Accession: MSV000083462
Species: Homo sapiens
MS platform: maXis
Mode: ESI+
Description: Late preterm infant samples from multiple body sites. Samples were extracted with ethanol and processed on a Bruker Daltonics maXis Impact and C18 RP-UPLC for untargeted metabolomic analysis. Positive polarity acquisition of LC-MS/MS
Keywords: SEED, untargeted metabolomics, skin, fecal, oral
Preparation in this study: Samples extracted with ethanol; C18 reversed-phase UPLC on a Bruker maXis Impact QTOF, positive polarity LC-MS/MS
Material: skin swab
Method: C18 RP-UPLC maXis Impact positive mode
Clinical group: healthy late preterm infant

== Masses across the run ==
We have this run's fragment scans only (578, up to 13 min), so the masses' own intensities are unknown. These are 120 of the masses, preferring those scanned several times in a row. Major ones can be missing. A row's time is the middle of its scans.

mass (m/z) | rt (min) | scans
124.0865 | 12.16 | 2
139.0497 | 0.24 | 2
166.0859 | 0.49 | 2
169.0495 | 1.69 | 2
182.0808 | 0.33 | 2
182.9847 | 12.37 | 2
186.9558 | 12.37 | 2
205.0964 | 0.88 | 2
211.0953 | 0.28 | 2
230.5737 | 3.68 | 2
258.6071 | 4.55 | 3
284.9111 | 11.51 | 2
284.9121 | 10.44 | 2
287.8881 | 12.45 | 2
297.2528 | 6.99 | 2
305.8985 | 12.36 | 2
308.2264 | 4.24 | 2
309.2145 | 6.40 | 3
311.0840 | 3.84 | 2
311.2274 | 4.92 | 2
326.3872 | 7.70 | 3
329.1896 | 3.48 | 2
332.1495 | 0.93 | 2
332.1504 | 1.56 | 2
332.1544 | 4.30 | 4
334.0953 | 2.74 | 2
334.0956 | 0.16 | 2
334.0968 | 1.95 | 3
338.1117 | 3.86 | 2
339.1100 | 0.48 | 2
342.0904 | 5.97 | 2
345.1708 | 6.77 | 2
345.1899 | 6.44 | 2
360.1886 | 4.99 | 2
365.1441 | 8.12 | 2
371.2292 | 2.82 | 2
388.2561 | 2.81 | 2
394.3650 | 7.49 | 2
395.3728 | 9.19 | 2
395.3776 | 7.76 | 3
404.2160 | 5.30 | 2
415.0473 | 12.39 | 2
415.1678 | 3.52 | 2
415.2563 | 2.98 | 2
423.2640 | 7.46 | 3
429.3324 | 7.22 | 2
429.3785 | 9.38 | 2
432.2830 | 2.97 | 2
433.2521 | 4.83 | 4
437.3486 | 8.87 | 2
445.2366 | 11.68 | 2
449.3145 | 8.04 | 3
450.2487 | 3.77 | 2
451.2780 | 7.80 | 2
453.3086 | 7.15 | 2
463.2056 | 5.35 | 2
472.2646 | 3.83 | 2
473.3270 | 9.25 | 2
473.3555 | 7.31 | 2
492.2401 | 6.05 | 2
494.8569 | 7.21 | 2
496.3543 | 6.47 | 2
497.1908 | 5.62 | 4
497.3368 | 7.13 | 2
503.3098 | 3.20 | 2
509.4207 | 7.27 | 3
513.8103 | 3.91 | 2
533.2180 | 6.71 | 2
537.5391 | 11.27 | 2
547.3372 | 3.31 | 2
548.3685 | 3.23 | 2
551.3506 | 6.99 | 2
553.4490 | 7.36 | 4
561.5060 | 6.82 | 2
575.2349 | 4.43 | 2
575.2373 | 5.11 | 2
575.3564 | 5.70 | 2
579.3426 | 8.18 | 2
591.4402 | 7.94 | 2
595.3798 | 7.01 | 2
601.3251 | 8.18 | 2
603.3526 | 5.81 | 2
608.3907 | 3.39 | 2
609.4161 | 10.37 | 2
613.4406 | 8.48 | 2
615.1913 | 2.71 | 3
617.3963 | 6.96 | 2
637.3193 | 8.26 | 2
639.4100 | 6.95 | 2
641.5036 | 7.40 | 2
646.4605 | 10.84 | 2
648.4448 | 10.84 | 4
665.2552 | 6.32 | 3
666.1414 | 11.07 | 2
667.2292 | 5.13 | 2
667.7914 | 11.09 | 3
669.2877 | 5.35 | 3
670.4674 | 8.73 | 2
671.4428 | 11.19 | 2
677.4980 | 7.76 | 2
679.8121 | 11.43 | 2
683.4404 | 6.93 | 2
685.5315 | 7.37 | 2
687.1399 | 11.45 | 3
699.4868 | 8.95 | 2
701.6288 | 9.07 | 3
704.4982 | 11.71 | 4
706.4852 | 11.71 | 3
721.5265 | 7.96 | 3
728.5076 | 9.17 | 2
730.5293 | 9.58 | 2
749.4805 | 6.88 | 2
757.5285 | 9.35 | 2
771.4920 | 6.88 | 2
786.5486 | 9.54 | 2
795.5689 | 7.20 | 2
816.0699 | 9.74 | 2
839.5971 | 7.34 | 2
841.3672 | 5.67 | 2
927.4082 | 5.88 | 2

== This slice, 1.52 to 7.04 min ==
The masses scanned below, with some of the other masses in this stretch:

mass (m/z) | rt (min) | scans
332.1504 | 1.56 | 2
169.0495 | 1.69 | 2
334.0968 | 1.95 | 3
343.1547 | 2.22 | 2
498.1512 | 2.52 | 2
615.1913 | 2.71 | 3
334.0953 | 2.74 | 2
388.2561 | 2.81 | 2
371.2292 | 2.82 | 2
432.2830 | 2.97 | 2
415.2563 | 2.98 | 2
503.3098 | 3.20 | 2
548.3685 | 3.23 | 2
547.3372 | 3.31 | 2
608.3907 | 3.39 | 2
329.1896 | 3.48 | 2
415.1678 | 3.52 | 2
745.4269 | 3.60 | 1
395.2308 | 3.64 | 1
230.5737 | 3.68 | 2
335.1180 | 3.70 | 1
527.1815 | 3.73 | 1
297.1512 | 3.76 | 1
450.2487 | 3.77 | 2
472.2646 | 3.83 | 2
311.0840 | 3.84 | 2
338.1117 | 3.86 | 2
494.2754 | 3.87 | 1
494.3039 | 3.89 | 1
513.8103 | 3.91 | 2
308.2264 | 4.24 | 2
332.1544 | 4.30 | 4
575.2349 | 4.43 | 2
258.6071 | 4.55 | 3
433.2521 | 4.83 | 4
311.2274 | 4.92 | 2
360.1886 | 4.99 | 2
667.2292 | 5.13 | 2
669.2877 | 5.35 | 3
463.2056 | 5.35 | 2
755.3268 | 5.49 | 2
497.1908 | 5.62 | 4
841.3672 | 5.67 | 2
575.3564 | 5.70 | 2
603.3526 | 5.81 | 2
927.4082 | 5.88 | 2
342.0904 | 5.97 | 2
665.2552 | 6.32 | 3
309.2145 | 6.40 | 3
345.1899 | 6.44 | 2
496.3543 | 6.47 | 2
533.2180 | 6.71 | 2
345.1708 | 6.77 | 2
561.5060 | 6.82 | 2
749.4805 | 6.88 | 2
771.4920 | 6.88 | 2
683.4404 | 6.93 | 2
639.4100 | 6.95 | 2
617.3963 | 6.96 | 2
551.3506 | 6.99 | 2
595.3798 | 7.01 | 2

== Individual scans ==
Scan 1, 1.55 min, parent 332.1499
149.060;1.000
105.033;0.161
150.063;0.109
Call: C18H18O5, seen as [M+NH4]+; assigned to Diethylene glycol dibenzoate, O=C(OCCOCCOC(=O)c1ccccc1)c1ccccc1. Class: Benzene and substituted derivatives.
Possible structures for C18H18O5 [M+NH4]+ (probability): Diethylene glycol dibenzoate, O=C(OCCOCCOC(=O)c1ccccc1)c1ccccc1 0.97; something else 0.03
Peak formulas, by exact mass: 105.033: C7H5O+ benzoyl; 149.060: C9H9O2+

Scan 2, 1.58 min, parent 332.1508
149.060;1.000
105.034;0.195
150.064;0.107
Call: C18H18O5, seen as [M+NH4]+; assigned to Diethylene glycol dibenzoate, O=C(OCCOCCOC(=O)c1ccccc1)c1ccccc1.
Possible structures for C18H18O5 [M+NH4]+ (probability): Diethylene glycol dibenzoate, O=C(OCCOCCOC(=O)c1ccccc1)c1ccccc1 0.97; something else 0.03
Peak formulas, by exact mass: 105.034: C7H5O+ benzoyl; 149.060: C9H9O2+

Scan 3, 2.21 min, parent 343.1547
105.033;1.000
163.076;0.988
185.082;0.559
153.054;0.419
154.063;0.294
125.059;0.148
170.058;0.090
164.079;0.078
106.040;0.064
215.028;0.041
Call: Composition C20H23O5+; not identified further. Class: Benzene and substituted derivatives.
Peak formulas, by exact mass: 105.033: C7H5O+; 125.059: C7H9O2+; 153.054: C8H9O3+; 163.076: C10H11O2+; 185.082: C9H13O4+

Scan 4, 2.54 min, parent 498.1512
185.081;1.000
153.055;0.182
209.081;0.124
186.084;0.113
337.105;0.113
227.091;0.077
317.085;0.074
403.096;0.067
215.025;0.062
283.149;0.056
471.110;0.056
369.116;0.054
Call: Composition C19H29N3NaO9S+; not identified further. Another ion of the same compound would help confirm this.
Peak formulas, by exact mass: 153.055: C8H9O3+; 185.081: C9H13O4+; 209.081: C11H13O4+

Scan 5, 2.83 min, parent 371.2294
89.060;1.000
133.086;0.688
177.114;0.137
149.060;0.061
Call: C16H34O9, seen as [M+H]+; assigned to Octaethylene glycol, OCCOCCOCCOCCOCCOCCOCCOCCO. Class: Organooxygen compounds.
Possible structures for C16H34O9 [M+H]+ (probability): Octaethylene glycol, OCCOCCOCCOCCOCCOCCOCCOCCO 0.92; something else 0.08
Peak formulas, by exact mass: 89.060: C4H9O2+; 133.086: C6H13O3+; 149.060: C9H9O2+

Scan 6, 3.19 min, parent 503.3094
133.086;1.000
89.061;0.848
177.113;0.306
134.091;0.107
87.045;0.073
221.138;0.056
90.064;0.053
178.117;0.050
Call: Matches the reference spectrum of undecaethylene glycol. Formula C22H46O12, ion [M+H]+, structure OCCOCCOCCOCCOCCOCCOCCOCCOCCOCCOCCO.
Peak formulas, by exact mass: 87.045: C4H7O2+; 89.061: C4H9O2+; 133.086: C6H13O3+; 177.113: C8H17O4+; 221.138: C10H21O5+

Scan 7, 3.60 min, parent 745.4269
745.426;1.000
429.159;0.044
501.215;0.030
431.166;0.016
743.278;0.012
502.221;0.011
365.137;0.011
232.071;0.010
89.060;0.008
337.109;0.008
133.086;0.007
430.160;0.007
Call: Tentatively HO-PEG16-OH, OCCOCCOCCOCCOCCOCCOCCOCCOCCOCCOCCOCCOCCOCCOCCOCCO (C32H66O17, [M+Na]+). Another ion of the same compound would help confirm this.
Peak formulas, by exact mass: 89.060: C4H9O2+; 133.086: C6H13O3+; 429.159: C14H30NaO13+; 501.215: C18H38NaO14+; 745.426: C32H66NaO17+ precursor

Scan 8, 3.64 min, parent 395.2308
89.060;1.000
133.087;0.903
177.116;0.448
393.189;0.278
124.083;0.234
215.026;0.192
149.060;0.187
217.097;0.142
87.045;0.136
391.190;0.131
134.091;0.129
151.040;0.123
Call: Small ions: 89.060 C4H9O2+, 87.045 C4H7O2+. Often a marker: 89.060 (polyethylene glycol unit); isomers are possible.

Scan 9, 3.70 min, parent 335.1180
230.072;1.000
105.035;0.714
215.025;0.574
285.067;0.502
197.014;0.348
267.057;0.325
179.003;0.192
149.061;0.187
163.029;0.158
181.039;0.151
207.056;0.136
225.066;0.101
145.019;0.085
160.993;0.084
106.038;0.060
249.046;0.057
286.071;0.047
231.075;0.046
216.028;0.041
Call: Mass differences fit C5H8 to 267.057. Tentative formulas, best first: C15H19N4O3S+ 0.47.

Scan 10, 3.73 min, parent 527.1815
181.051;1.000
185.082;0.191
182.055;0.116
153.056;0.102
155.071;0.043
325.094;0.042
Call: [M+H]+ of C24H30O13; a weak lead is COc1cc(C(=O)OCC2OC(Oc3cc(OC)c(OC)c(OC)c3)C(O)C(O)C2O)cc(OC)c1O or something close to it.
Possible structures for C24H30O13 [M+H]+ (probability): COc1cc(C(=O)OCC2OC(Oc3cc(OC)c(OC)c(OC)c3)C(O)C(O)C2O)cc(OC)c1O 0.12; COc1cc(OC)c(OC2OC(COC(=O)c3cc(OC)c(O)c(OC)c3)C(O)C(O)C2O)c(OC)c1 (in silico) 0.04; something else 0.84
Peak formulas, by exact mass: 153.056: C8H9O3+; 155.071: C8H11O3+; 181.051: C9H9O4+; 185.082: C9H13O4+; 325.094: C15H17O8+

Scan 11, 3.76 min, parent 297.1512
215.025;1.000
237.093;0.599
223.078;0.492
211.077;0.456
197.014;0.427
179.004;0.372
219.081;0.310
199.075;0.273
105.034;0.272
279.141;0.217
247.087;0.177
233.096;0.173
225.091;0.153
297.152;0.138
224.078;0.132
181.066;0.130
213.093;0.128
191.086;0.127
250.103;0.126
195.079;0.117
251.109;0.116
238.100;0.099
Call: C19H21O3+; most likely C19H20O3 as [M+H]+. No structure assigned.
Possible structures (probability): acerogenin E, O=C1CCCCc2ccc(O)c(c2)-c2cc(ccc2O)CC1 as [M+H]+ 0.09; Oc1ccc2cc1-c1cc(ccc1O)CCC(O)CC(O)CC2 as [M+H-H2O]+ 0.04; something else 0.87
Peak formulas, by exact mass: 105.034: C7H5O+; 181.066: C13H9O+; 191.086: C15H11+; 195.079: C14H11O+; 199.075: C13H11O2+ loss of C6H10O; 211.077: C14H11O2+ loss of C5H10O; 213.093: C14H13O2+ loss of C5H8O; 219.081: C16H11O+; 223.078: C15H11O2+ loss of C4H10O; 225.091: C15H13O2+ loss of C4H8O; 233.096: C17H13O+; 237.093: C16H13O2+ loss of C3H8O; 251.109: C17H15O2+ loss of C2H6O; 279.141: C19H19O2+ loss of H2O; 297.152: C19H21O3+ precursor

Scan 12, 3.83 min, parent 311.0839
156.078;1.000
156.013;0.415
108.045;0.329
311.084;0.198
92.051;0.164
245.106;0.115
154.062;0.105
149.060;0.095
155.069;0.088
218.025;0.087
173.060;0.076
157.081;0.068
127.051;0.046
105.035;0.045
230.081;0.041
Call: Tentatively Sulfadimethoxine, COc1cc(NS(=O)(=O)c2ccc(N)cc2)nc(OC)n1 (C12H14N4O4S, [M+H]+). This scan alone may not settle the call.
Possible structures for C12H14N4O4S [M+H]+ (probability): Sulfadimethoxine, COc1cc(NS(=O)(=O)c2ccc(N)cc2)nc(OC)n1 0.63; sulphamoprine, COc1cc(OC)nc(NS(=O)(=O)c2ccc(N)cc2)n1 0.07; Sulfadoxine, COc1ncnc(NS(=O)(=O)c2ccc(N)cc2)c1OC 0.04; something else 0.26
Peak formulas, by exact mass: 92.051: C6H6N+; 108.045: C6H6NO+; 127.051: C5H7N2O2+; 149.060: C9H9O2+; 154.062: C6H8N3O2+; 156.013: C6H6NO2S+; 245.106: C12H13N4O2+ loss of H2O2S; 311.084: C12H15N4O4S+ precursor

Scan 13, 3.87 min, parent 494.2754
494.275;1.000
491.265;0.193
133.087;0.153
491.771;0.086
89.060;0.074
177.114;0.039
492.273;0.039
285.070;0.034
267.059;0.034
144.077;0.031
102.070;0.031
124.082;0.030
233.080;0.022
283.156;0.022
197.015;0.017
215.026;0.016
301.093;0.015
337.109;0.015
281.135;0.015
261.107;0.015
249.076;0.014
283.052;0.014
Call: Tentative composition C24H41NNaO8+. Another ion of the same compound would help confirm this.

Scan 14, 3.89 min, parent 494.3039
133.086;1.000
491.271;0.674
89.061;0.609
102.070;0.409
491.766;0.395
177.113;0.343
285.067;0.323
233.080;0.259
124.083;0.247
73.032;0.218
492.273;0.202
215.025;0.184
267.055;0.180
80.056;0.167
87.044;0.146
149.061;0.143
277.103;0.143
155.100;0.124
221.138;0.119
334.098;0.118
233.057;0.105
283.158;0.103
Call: Small ions: 89.061 C4H9O2+, 87.044 C4H7O2+. Often a marker: 89.061 (polyethylene glycol unit); isomers are possible.

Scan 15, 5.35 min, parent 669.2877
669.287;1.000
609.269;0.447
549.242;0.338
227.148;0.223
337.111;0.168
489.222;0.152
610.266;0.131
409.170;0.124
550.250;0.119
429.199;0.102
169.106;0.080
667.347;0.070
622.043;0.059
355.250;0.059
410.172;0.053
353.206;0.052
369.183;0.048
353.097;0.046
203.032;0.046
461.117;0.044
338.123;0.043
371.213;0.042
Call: Tentative composition C34H46NaO12+.
Peak formulas, by exact mass: 353.206: C21H30NaO3+; 369.183: C24H26NaO2+; 489.222: C28H34NaO6+; 669.287: C34H46NaO12+ precursor

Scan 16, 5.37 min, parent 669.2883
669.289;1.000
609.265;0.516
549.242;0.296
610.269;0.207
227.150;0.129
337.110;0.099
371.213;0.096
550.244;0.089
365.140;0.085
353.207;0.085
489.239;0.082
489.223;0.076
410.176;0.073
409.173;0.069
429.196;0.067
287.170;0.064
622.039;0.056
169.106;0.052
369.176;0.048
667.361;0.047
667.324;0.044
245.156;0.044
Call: Tentative composition C34H46NaO12+.
Peak formulas, by exact mass: 245.156: C16H21O2+; 369.176: C15H29O10+; 409.173: C17H29O11+; 489.223: C28H34NaO6+; 609.265: C32H42NaO10+ loss of C2H4O2; 669.289: C34H46NaO12+ precursor

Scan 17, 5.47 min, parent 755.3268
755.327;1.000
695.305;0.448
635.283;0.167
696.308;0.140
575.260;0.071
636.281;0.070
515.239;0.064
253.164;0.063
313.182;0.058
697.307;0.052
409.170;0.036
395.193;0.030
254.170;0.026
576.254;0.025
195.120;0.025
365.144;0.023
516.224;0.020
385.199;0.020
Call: Mass differences fit C2H4O2 to 695.305, C6H12O6 to 575.260.

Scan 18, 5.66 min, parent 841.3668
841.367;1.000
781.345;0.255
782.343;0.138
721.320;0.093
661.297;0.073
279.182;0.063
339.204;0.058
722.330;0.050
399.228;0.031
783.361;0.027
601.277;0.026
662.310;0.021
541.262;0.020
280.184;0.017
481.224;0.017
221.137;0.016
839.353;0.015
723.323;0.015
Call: Mass differences fit C2H4O2 to 781.345, C6H12O6 to 661.297.

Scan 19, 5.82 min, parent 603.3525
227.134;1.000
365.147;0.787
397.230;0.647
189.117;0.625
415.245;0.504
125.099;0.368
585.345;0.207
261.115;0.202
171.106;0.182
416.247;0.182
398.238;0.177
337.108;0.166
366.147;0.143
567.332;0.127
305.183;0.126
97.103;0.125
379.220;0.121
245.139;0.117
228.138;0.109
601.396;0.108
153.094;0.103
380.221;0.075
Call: Mass differences fit H2O to 585.345, 2 H2O to 567.332.

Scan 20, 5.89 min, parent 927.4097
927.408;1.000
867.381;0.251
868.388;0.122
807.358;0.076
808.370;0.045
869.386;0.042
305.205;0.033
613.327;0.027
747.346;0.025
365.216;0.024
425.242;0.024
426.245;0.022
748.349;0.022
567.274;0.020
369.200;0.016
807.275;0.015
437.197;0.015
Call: Mass differences fit C2H4O2 to 867.381, C6H12O6 to 747.346.

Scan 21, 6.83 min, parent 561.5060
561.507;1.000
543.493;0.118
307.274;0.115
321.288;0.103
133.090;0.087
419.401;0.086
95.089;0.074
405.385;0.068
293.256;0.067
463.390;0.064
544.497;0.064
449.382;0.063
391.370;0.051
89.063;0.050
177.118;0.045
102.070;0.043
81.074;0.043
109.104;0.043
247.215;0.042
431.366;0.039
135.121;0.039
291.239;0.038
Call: Mass differences fit H2O to 543.493.

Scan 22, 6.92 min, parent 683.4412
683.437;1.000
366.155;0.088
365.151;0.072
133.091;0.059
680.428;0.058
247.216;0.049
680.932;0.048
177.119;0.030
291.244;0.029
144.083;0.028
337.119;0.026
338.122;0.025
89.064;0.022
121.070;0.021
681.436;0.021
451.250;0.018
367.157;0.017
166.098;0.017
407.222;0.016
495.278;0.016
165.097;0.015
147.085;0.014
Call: Tentative composition C35H64NaO11+. This scan alone may not settle the call.

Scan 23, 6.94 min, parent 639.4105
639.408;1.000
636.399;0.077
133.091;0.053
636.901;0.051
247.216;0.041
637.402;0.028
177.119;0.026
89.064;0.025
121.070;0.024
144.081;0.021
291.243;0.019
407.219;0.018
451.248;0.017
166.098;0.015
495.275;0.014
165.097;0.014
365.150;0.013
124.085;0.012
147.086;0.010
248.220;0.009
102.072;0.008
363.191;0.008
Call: Tentative composition C33H60NaO10+. This scan alone may not settle the call.

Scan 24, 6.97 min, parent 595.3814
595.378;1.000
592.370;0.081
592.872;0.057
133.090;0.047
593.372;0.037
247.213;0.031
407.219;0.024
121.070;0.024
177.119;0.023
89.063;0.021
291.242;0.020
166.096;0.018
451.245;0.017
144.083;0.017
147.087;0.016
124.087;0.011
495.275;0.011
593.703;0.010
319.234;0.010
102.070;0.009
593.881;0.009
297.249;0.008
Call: Tentative composition C31H56NaO9+. This scan alone may not settle the call.

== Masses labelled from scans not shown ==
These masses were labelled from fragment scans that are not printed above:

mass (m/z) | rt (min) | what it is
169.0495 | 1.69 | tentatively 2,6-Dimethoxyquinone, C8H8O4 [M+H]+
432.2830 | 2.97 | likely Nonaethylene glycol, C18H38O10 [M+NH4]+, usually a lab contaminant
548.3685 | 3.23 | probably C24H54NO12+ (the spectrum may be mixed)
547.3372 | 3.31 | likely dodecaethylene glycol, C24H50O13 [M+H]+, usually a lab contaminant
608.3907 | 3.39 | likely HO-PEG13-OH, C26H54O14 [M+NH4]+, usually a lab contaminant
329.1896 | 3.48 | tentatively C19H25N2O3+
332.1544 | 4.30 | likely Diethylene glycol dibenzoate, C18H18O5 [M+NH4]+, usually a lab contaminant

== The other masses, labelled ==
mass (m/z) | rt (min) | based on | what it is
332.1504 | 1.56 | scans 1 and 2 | Diethylene glycol dibenzoate, C18H18O5 [M+NH4]+, usually a lab contaminant
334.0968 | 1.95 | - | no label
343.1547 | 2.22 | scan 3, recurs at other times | C20H23O5+ (perhaps background, or a peak's tail)
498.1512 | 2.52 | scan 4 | probably C19H29N3NaO9S+
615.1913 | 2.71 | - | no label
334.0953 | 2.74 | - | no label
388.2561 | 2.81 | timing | probably [M+NH4]+ of the molecule that gives 371.2292 (Octaethylene glycol), usually a lab contaminant
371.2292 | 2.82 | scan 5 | Octaethylene glycol, C16H34O9 [M+H]+, usually a lab contaminant
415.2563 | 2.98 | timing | probably [M+H]+ of the molecule that gives 432.2830 (likely Nonaethylene glycol), usually a lab contaminant
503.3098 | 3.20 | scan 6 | putatively undecaethylene glycol, C22H46O12 [M+H]+, usually a lab contaminant
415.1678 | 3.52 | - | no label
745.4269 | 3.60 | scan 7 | tentatively HO-PEG16-OH, C32H66O17 [M+Na]+, usually a lab contaminant
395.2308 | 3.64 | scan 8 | no label
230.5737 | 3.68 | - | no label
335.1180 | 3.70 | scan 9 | no label
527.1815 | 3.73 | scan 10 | tentatively COc1cc(C(=O)OCC2OC(Oc3cc(OC)c(OC)c(OC)c3)C(O)C(O)C2O)cc(OC)c1O or an isomer, C24H30O13 [M+H]+
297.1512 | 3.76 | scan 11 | probably C19H20O3 [M+H]+
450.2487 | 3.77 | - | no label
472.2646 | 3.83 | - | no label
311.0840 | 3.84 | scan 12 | tentatively Sulfadimethoxine, C12H14N4O4S [M+H]+, often an added standard
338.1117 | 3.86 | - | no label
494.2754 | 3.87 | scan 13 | tentatively C24H41NNaO8+
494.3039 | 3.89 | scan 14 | no label
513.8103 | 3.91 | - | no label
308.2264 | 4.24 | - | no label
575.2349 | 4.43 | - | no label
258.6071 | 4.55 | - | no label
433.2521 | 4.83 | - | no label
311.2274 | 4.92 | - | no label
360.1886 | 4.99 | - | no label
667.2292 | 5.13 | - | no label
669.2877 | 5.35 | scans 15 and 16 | tentatively C34H46NaO12+
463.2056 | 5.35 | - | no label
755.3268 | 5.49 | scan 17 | no label
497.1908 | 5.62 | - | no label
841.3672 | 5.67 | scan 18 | no label
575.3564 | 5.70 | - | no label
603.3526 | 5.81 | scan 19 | no label
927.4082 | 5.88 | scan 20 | no label
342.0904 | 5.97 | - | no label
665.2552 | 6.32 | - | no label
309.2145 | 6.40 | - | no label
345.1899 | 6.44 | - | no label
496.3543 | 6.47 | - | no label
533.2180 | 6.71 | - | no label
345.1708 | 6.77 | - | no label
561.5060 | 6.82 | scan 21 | no label
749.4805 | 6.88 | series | probably a PEG-type polymer or detergent, one of a series with steps of C2H4O
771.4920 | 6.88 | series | probably a PEG-type polymer or detergent, one of a series with steps of C2H4O
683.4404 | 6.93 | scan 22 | tentatively C35H64NaO11+, in a PEG-type series, so probably a contaminant
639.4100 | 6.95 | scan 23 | tentatively C33H60NaO10+, in a PEG-type series, so probably a contaminant
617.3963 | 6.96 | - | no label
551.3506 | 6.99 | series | probably a PEG-type polymer or detergent, one of a series with steps of C2H4O
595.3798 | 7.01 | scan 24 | tentatively C31H56NaO9+, in a PEG-type series, so probably a contaminant

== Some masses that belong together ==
- At 2.82 min, 2 masses probably come from one molecule, Octaethylene glycol (C16H34O9), usually a lab contaminant: 371.2292 [M+H]+ and 388.2561 [M+NH4]+.
- At 2.97 min, 2 masses probably come from one molecule, likely Nonaethylene glycol (C18H38O10), usually a lab contaminant: 432.2830 [M+NH4]+ and 415.2563 [M+H]+.